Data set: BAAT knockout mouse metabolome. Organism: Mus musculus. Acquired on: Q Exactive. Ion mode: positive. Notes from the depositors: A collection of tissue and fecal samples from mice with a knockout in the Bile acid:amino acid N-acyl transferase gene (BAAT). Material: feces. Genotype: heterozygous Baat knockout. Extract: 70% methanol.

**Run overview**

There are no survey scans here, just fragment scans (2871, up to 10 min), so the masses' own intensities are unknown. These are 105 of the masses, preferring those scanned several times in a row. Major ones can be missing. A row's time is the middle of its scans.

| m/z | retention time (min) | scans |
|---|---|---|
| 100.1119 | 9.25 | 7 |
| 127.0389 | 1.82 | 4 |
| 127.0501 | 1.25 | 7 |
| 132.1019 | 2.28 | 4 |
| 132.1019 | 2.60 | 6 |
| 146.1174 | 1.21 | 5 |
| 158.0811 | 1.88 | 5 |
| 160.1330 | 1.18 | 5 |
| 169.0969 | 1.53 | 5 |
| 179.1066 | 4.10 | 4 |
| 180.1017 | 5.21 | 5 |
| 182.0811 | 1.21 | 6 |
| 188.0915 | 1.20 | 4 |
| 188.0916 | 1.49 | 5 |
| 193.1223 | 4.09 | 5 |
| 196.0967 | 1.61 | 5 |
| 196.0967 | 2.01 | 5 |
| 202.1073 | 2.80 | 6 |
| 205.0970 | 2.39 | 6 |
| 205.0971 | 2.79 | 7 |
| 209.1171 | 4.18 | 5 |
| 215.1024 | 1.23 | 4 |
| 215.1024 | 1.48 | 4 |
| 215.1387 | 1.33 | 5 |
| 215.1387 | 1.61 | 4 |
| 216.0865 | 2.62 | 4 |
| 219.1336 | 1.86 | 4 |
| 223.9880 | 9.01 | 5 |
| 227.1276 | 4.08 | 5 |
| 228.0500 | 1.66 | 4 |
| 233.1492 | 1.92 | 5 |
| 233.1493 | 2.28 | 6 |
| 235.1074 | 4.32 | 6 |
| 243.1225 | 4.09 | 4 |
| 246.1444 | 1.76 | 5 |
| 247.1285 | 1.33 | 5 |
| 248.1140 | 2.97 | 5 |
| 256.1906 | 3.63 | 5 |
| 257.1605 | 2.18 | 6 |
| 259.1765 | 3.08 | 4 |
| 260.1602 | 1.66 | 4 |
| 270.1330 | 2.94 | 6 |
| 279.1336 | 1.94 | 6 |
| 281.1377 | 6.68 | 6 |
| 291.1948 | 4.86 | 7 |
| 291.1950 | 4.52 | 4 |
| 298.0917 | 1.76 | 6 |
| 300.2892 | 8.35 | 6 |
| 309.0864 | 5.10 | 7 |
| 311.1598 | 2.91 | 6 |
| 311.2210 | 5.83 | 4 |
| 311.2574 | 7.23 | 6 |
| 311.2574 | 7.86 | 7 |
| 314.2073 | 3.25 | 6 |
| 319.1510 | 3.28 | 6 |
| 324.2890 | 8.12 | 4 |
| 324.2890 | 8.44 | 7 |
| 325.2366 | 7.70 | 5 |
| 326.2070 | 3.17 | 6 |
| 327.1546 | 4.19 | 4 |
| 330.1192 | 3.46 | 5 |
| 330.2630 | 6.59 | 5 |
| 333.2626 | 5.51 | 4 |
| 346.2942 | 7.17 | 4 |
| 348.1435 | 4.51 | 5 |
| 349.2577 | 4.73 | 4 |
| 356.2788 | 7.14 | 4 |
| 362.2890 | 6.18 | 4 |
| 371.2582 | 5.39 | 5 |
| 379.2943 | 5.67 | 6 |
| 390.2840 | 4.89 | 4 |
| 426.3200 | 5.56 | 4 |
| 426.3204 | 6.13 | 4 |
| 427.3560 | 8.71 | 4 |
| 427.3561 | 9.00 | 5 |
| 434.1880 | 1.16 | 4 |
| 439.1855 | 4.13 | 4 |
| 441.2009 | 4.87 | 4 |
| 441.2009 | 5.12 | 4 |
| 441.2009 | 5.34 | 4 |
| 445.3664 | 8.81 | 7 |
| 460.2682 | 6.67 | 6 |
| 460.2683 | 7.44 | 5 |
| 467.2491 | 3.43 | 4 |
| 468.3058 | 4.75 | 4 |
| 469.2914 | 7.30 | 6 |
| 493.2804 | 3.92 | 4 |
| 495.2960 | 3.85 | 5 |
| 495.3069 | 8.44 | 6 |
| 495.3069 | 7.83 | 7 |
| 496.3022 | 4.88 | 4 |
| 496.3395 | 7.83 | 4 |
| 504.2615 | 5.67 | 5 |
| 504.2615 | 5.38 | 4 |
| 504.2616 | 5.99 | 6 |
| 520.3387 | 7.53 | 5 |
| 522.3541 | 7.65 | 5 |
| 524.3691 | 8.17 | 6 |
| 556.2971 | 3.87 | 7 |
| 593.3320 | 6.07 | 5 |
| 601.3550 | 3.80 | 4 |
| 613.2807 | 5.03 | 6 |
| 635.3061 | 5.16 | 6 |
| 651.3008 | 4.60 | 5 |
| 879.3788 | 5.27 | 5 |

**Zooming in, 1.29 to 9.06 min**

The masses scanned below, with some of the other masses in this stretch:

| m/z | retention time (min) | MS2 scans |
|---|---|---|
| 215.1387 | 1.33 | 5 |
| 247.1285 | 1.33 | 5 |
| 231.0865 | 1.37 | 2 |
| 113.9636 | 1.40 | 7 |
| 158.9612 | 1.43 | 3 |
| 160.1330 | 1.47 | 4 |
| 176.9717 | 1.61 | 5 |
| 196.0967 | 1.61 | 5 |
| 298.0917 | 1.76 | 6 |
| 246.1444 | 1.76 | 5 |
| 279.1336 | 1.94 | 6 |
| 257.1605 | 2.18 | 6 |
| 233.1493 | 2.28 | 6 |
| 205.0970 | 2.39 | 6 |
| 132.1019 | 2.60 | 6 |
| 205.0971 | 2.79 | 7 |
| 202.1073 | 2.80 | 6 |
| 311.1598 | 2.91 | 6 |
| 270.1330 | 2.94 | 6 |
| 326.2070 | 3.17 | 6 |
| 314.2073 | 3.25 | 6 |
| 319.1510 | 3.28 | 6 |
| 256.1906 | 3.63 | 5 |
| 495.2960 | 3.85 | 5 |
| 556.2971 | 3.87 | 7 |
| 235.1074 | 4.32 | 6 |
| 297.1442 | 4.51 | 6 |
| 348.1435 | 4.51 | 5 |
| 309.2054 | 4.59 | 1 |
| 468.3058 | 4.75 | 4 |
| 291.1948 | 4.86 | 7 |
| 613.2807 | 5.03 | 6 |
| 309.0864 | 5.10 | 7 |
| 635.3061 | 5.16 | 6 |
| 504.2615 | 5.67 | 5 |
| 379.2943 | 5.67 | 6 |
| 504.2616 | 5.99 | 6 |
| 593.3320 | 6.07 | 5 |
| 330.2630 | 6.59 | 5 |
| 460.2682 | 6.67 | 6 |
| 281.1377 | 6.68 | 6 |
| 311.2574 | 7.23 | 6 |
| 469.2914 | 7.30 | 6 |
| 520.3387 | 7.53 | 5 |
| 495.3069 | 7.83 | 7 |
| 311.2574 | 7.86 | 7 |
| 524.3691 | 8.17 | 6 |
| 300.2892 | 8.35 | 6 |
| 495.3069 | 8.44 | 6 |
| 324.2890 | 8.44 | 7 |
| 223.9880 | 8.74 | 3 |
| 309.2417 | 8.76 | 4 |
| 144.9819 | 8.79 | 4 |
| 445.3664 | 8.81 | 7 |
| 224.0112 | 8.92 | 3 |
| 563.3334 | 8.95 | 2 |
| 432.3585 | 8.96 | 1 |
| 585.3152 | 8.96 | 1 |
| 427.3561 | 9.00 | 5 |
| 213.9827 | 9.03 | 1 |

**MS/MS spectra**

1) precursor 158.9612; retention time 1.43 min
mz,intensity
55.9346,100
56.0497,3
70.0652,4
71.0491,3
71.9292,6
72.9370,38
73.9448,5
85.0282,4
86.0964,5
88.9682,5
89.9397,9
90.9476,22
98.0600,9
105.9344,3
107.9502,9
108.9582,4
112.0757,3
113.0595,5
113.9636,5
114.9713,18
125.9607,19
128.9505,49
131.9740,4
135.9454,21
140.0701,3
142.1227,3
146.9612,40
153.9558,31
Reads as inorganic or metal-containing ion. Confidence 0.80.

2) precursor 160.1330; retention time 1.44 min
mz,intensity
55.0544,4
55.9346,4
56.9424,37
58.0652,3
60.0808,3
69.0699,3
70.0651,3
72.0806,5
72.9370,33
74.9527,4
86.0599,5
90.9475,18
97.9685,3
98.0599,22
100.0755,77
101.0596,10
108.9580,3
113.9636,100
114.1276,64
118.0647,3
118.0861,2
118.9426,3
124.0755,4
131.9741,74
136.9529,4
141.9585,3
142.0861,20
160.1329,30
Composition C8H18NO2+; not identified further. Much of the strong signal is not assigned to this ion.

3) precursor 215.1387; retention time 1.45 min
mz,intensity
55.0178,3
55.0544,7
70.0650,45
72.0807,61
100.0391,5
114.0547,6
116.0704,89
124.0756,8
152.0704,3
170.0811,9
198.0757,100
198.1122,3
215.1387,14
Likely formula C10H18N2O3 ([M+H]+, ion C10H19N2O3+). Confidence 0.73. Likely class: Carboxylic acids and derivatives.
Ranked candidates for C10H18N2O3 [M+H]+: Valylproline, CC(C)C(N)C(=O)N1CCCC1C(=O)O: 26%; not listed: 74%
Peak formulas, by exact mass: 55.0544 C4H7+; 70.0650 C4H8N+; 72.0807 C4H10N+; 100.0391 C4H6NO2+; 114.0547 C5H8NO2+; 116.0704 C5H10NO2+ loss of C5H9NO; 124.0756 C7H10NO+ loss of C3H9NO2; 170.0811 C8H12NO3+ loss of C2H7N; 215.1387 precursor

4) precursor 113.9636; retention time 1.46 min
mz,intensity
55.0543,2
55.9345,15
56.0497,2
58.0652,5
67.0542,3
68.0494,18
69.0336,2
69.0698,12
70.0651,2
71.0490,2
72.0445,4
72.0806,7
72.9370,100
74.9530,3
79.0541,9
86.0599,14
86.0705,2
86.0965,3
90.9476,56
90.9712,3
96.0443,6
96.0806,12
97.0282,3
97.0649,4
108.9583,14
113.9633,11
Probably not a sample metabolite as such: iron adduct ion, FeC2H4NO+. Confidence 0.97.

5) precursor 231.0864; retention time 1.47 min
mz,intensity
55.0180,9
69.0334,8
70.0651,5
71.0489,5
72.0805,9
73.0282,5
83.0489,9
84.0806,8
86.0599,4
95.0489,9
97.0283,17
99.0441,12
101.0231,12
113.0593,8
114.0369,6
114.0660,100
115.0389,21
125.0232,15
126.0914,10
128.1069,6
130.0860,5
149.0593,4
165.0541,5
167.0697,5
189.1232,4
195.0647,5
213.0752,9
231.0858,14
Best ion formula, uncertain: C10H15O6+. This spectrum alone may not be enough to confirm it.

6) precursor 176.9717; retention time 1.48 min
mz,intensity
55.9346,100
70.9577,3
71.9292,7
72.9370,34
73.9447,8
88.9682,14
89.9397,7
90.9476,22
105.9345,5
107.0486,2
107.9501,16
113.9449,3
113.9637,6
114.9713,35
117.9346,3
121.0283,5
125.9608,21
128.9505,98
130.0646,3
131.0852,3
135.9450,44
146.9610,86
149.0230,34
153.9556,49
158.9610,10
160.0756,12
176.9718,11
Reads as inorganic or metal-containing ion. Confidence 0.80.

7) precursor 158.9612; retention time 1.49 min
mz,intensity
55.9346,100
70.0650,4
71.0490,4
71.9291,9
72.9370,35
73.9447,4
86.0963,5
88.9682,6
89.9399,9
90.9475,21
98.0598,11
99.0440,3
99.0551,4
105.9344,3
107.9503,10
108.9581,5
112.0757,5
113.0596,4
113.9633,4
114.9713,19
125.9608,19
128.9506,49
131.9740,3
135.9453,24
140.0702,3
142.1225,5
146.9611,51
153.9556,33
Reads as inorganic or metal-containing ion. Confidence 0.80.

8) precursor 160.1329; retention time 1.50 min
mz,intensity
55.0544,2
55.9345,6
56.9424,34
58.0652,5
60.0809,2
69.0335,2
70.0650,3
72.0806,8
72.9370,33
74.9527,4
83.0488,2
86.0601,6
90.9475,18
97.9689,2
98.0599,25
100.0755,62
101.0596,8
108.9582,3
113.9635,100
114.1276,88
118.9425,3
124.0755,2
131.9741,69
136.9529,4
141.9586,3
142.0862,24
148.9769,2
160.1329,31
Composition C8H18NO2+; not identified further. Much of the strong signal is not assigned to this ion.

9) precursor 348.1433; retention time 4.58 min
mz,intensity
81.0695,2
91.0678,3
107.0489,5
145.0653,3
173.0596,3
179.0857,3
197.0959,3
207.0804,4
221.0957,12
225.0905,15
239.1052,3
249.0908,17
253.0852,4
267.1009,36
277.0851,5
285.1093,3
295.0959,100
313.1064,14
Likely formula C18H18O6 ([M+NH4]+, ion C18H22NO6+). Confidence 0.99.
Ranked candidates for C18H18O6 [M+NH4]+: O=C(O)CCc1ccc(O)c(-c2cc(CCC(=O)O)ccc2O)c1: 9%; 2,2-bis(3-hydroxyphenyl)hexanedioic acid, O=C(O)CCCC(C(=O)O)(c1cccc(O)c1)c1cccc(O)c1: 4%; O=C(O)CCc1cccc(O)c1-c1c(O)cccc1CCC(=O)O (in silico): 3%; not listed: 84%
Peak formulas, by exact mass: 107.0489 C7H7O+; 221.0957 C16H13O+; 225.0905 C15H13O2+; 249.0908 C17H13O2+; 267.1009 C17H15O3+; 277.0851 C18H13O3+; 295.0959 C18H15O4+ loss of 2 H2O + NH3; 313.1064 C18H17O5+ loss of H2O + NH3

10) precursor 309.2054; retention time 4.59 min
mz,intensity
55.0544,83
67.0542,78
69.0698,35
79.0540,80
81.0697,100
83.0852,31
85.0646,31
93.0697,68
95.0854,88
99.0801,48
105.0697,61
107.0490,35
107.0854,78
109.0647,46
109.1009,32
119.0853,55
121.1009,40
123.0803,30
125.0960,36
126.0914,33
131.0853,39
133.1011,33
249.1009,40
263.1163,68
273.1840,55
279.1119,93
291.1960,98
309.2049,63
Composition C18H29O4+; not identified further. Confidence 1.00.
Peak formulas, by exact mass: 55.0544 C4H7+; 67.0542 C5H7+; 69.0698 C5H9+; 79.0540 C6H7+; 81.0697 C6H9+; 83.0852 C6H11+; 85.0646 C5H9O+; 93.0697 C7H9+; 95.0854 C7H11+; 99.0801 C6H11O+; 105.0697 C8H9+; 107.0490 C7H7O+; 107.0854 C8H11+; 109.0647 C7H9O+; 109.1009 C8H13+; 119.0853 C9H11+; 121.1009 C9H13+; 123.0803 C8H11O+; 125.0960 C8H13O+; 131.0853 C10H11+; 133.1011 C10H13+; 273.1840 C18H25O2+ loss of 2 H2O; 291.1960 C18H27O3+ loss of H2O; 309.2049 precursor

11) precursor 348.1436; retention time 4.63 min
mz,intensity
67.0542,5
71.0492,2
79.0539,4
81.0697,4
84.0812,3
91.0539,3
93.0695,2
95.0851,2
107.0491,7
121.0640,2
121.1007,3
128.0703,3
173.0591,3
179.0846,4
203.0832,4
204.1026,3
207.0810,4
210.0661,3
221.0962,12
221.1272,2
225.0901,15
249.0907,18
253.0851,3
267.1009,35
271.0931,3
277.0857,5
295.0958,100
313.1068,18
Likely formula C18H18O6 ([M+NH4]+, ion C18H22NO6+). Confidence 0.97.
Ranked candidates for C18H18O6 [M+NH4]+: O=C(O)CCc1ccc(O)c(-c2cc(CCC(=O)O)ccc2O)c1: 9%; 2,2-bis(3-hydroxyphenyl)hexanedioic acid, O=C(O)CCCC(C(=O)O)(c1cccc(O)c1)c1cccc(O)c1: 4%; O=C(O)CCc1cccc(O)c1-c1c(O)cccc1CCC(=O)O (in silico): 3%; not listed: 84%
Peak formulas, by exact mass: 67.0542 C5H7+; 107.0491 C7H7O+; 221.0962 C16H13O+; 225.0901 C15H13O2+; 249.0907 C17H13O2+; 267.1009 C17H15O3+; 277.0857 C18H13O3+; 295.0958 C18H15O4+ loss of 2 H2O + NH3; 313.1068 C18H17O5+ loss of H2O + NH3

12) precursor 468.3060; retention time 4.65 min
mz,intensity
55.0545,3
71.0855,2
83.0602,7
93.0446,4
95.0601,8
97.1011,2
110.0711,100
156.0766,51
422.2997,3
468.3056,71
Composition C24H42N3O6+; not identified further. Confidence 1.00. Likely class: Carboxylic acids and derivatives.
Peak formulas, by exact mass: 83.0602 C4H7N2+; 95.0601 C5H7N2+; 110.0711 C5H8N3+; 156.0766 C6H10N3O2+; 468.3056 precursor

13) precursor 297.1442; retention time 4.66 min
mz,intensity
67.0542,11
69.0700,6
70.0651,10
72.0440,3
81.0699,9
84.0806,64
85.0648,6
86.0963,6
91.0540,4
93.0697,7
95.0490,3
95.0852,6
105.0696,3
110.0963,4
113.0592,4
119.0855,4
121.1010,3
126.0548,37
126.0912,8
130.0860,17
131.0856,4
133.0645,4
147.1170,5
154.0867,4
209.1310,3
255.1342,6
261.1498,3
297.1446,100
Likely formula C14H20N2O5 ([M+H]+, ion C14H21N2O5+). Confidence 0.91. Likely class: Carboxylic acids and derivatives.
Ranked candidates for C14H20N2O5 [M+H]+: CC(=O)NC(CCCCn1cc(O)c(=O)cc1C)C(=O)O (in silico): 10%; CC(=O)NC(CCCCn1ccc(=O)c(O)c1C)C(=O)O (in silico): 7%; not listed: 83%
Peak formulas, by exact mass: 67.0542 C5H7+; 69.0700 C5H9+; 70.0651 C4H8N+; 72.0440 C3H6NO+; 81.0699 C6H9+; 84.0806 C5H10N+; 85.0648 C5H9O+; 86.0963 C5H12N+; 91.0540 C7H7+; 93.0697 C7H9+; 95.0490 C6H7O+; 95.0852 C7H11+; 105.0696 C8H9+; 110.0963 C7H12N+; 113.0592 C6H9O2+; 119.0855 C9H11+; 121.1010 C9H13+; 126.0548 C6H8NO2+; 126.0912 C7H12NO+; 130.0860 C6H12NO2+; 131.0856 C10H11+; 133.0645 C9H9O+; 147.1170 C11H15+; 154.0867 C8H12NO2+; 255.1342 C12H19N2O4+ loss of C2H2O; 297.1446 precursor

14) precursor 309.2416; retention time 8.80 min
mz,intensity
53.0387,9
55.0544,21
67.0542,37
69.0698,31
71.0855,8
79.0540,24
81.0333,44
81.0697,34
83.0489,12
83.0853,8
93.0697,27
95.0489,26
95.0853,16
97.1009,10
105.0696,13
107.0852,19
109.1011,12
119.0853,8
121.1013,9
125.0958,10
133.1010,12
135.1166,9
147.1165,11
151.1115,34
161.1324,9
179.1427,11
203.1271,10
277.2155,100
A weak lead: FA 18:3;O methyl ester, C19H32O3, [M+H]+. Confidence 0.63.
Peak formulas, by exact mass: 53.0387 C4H5+; 55.0544 C4H7+; 67.0542 C5H7+; 69.0698 C5H9+; 71.0855 C5H11+; 79.0540 C6H7+; 81.0333 C5H5O+; 81.0697 C6H9+; 83.0489 C5H7O+; 83.0853 C6H11+; 93.0697 C7H9+; 95.0489 C6H7O+; 95.0853 C7H11+; 97.1009 C7H13+; 105.0696 C8H9+; 107.0852 C8H11+; 109.1011 C8H13+; 119.0853 C9H11+; 121.1013 C9H13+; 125.0958 C8H13O+; 133.1010 C10H13+; 135.1166 C10H15+; 147.1165 C11H15+; 151.1115 C10H15O+; 161.1324 C12H17+; 179.1427 C12H19O+; 277.2155 C18H29O2+ loss of CH4O

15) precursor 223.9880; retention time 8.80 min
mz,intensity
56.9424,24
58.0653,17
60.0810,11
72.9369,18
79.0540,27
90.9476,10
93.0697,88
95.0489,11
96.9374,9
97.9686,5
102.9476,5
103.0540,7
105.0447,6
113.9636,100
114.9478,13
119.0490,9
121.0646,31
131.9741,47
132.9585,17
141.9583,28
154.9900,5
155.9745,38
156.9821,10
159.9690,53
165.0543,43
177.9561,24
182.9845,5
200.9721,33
Reads as inorganic or metal-containing ion. Confidence 0.80.

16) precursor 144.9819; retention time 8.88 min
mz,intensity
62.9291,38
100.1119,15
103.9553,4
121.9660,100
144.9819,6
Reads as inorganic or metal-containing ion. Confidence 0.80.

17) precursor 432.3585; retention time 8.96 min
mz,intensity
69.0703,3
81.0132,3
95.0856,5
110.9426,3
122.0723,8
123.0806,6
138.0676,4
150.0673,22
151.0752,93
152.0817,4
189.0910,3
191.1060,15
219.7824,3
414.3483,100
Neutral losses: H2O to 414.3483. Candidate ion formulas, none certain: C26H46N3O2+, score 0.77. Top candidate: [M+H]+ of C26H45N3O2. Assuming C26H46N3O2+: fragment formulas: 414.3483 C26H44N3O+, 191.1060 C12H15O2+, 152.0817 C7H10N3O+, 151.0752 C9H11O2+, 123.0806 C8H11O+, 95.0856 C7H11+.

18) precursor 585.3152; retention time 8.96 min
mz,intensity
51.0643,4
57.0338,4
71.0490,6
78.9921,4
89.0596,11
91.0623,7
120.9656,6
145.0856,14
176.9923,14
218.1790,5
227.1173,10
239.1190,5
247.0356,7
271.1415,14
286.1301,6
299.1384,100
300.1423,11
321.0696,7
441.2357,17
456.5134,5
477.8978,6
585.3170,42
Best ion formula, uncertain: C28H51NaO9P+.
Peak formulas, by exact mass: 57.0338 C3H5O+; 71.0490 C4H7O+; 89.0596 C4H9O2+; 145.0856 C7H13O3+; 176.9923 C3H7NaO5P+; 299.1384 C13H25NaO4P+; 441.2357 C21H39NaO6P+; 585.3170 precursor

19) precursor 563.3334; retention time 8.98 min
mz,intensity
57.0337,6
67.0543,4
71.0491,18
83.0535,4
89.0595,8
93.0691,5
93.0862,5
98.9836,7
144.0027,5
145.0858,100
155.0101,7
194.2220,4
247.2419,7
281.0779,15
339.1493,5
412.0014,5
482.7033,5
Best ion formula, uncertain: C28H52O9P+.
Peak formulas, by exact mass: 57.0337 C3H5O+; 67.0543 C5H7+; 71.0491 C4H7O+; 89.0595 C4H9O2+; 93.0691 C7H9+; 98.9836 H4O4P+; 145.0858 C7H13O3+; 155.0101 C3H8O5P+; 247.2419 C18H31+; 281.0779 C10H18O7P+

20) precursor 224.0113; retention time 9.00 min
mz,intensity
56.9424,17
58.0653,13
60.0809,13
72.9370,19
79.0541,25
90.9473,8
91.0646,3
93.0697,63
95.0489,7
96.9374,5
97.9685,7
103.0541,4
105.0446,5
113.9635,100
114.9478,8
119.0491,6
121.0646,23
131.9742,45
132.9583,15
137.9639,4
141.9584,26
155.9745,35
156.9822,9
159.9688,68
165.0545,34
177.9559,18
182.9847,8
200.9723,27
Reads as inorganic or metal-containing ion. This scan alone may not settle the call. Confidence 0.78.

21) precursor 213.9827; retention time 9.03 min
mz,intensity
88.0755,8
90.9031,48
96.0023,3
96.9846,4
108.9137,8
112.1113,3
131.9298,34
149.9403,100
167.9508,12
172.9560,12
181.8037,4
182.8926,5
Reads as inorganic or metal-containing ion. Confidence 0.80.

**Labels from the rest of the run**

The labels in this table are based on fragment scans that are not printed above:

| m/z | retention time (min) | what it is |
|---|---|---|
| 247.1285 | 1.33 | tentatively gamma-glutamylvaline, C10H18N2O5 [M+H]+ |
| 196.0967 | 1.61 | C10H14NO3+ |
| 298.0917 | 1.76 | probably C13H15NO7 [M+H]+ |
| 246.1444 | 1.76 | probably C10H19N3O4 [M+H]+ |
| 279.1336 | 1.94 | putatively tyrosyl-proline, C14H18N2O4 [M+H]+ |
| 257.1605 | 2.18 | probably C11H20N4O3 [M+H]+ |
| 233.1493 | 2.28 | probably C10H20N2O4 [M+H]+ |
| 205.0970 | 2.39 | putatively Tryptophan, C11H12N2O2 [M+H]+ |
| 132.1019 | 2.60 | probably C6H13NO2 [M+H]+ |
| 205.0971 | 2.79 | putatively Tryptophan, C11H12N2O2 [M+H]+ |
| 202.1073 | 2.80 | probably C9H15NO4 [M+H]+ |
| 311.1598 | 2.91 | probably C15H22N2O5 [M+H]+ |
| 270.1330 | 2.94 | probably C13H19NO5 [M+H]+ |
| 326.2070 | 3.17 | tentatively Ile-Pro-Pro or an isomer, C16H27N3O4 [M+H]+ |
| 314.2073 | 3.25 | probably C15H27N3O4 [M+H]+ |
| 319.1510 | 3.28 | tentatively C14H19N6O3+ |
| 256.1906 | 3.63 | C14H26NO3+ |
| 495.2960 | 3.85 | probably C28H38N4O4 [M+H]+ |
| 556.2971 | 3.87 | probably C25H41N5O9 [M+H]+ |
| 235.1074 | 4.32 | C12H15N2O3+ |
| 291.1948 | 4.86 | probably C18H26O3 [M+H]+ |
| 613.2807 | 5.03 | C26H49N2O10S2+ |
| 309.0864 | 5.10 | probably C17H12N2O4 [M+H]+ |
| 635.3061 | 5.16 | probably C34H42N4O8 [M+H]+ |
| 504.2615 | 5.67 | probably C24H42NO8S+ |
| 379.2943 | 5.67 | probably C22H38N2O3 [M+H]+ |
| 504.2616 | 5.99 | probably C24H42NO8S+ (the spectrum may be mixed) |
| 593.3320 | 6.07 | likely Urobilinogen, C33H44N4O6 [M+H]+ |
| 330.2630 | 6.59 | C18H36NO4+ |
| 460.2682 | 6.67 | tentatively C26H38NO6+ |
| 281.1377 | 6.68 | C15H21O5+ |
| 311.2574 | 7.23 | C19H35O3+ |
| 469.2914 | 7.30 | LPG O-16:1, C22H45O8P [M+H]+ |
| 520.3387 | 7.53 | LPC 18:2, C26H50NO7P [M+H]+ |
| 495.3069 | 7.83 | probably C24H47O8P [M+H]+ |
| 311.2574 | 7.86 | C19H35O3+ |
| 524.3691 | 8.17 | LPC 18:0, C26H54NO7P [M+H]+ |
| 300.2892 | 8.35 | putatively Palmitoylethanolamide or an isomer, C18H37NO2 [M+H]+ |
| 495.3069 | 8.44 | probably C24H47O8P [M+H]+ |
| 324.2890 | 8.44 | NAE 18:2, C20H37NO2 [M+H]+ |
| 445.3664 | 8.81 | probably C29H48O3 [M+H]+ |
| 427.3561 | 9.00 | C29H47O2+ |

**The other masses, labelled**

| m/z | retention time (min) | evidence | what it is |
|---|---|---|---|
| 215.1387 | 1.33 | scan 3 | probably C10H18N2O3 [M+H]+ |
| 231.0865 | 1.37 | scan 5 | tentatively C10H15O6+ |
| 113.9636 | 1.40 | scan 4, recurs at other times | probably an iron adduct ion (perhaps background, or a peak's tail) |
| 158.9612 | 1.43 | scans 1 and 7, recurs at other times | probably an inorganic or metal-containing ion (perhaps background, or a peak's tail) |
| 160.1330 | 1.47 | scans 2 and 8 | probably C8H18NO2+ (the spectrum may be mixed) |
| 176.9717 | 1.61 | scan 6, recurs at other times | probably an inorganic or metal-containing ion (perhaps background, or a peak's tail) |
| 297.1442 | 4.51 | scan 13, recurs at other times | probably C14H20N2O5 [M+H]+ (perhaps background, or a peak's tail) |
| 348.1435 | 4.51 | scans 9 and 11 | probably C18H18O6 [M+NH4]+ |
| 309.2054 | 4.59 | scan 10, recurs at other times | C18H29O4+ (perhaps background, or a peak's tail) |
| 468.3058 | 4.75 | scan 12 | C24H42N3O6+ |
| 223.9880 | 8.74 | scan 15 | probably an inorganic or metal-containing ion |
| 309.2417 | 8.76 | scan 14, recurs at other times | tentatively FA 18:3;O methyl ester, C19H32O3 [M+H]+ (perhaps background, or a peak's tail) |
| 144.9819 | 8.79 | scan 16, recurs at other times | probably an inorganic or metal-containing ion (perhaps background, or a peak's tail) |
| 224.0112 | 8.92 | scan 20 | probably an inorganic or metal-containing ion |
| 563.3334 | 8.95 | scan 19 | tentatively C28H52O9P+ |
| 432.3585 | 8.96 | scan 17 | not assigned |
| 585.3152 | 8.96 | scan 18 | tentatively C28H51NaO9P+ |
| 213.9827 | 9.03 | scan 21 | probably an inorganic or metal-containing ion |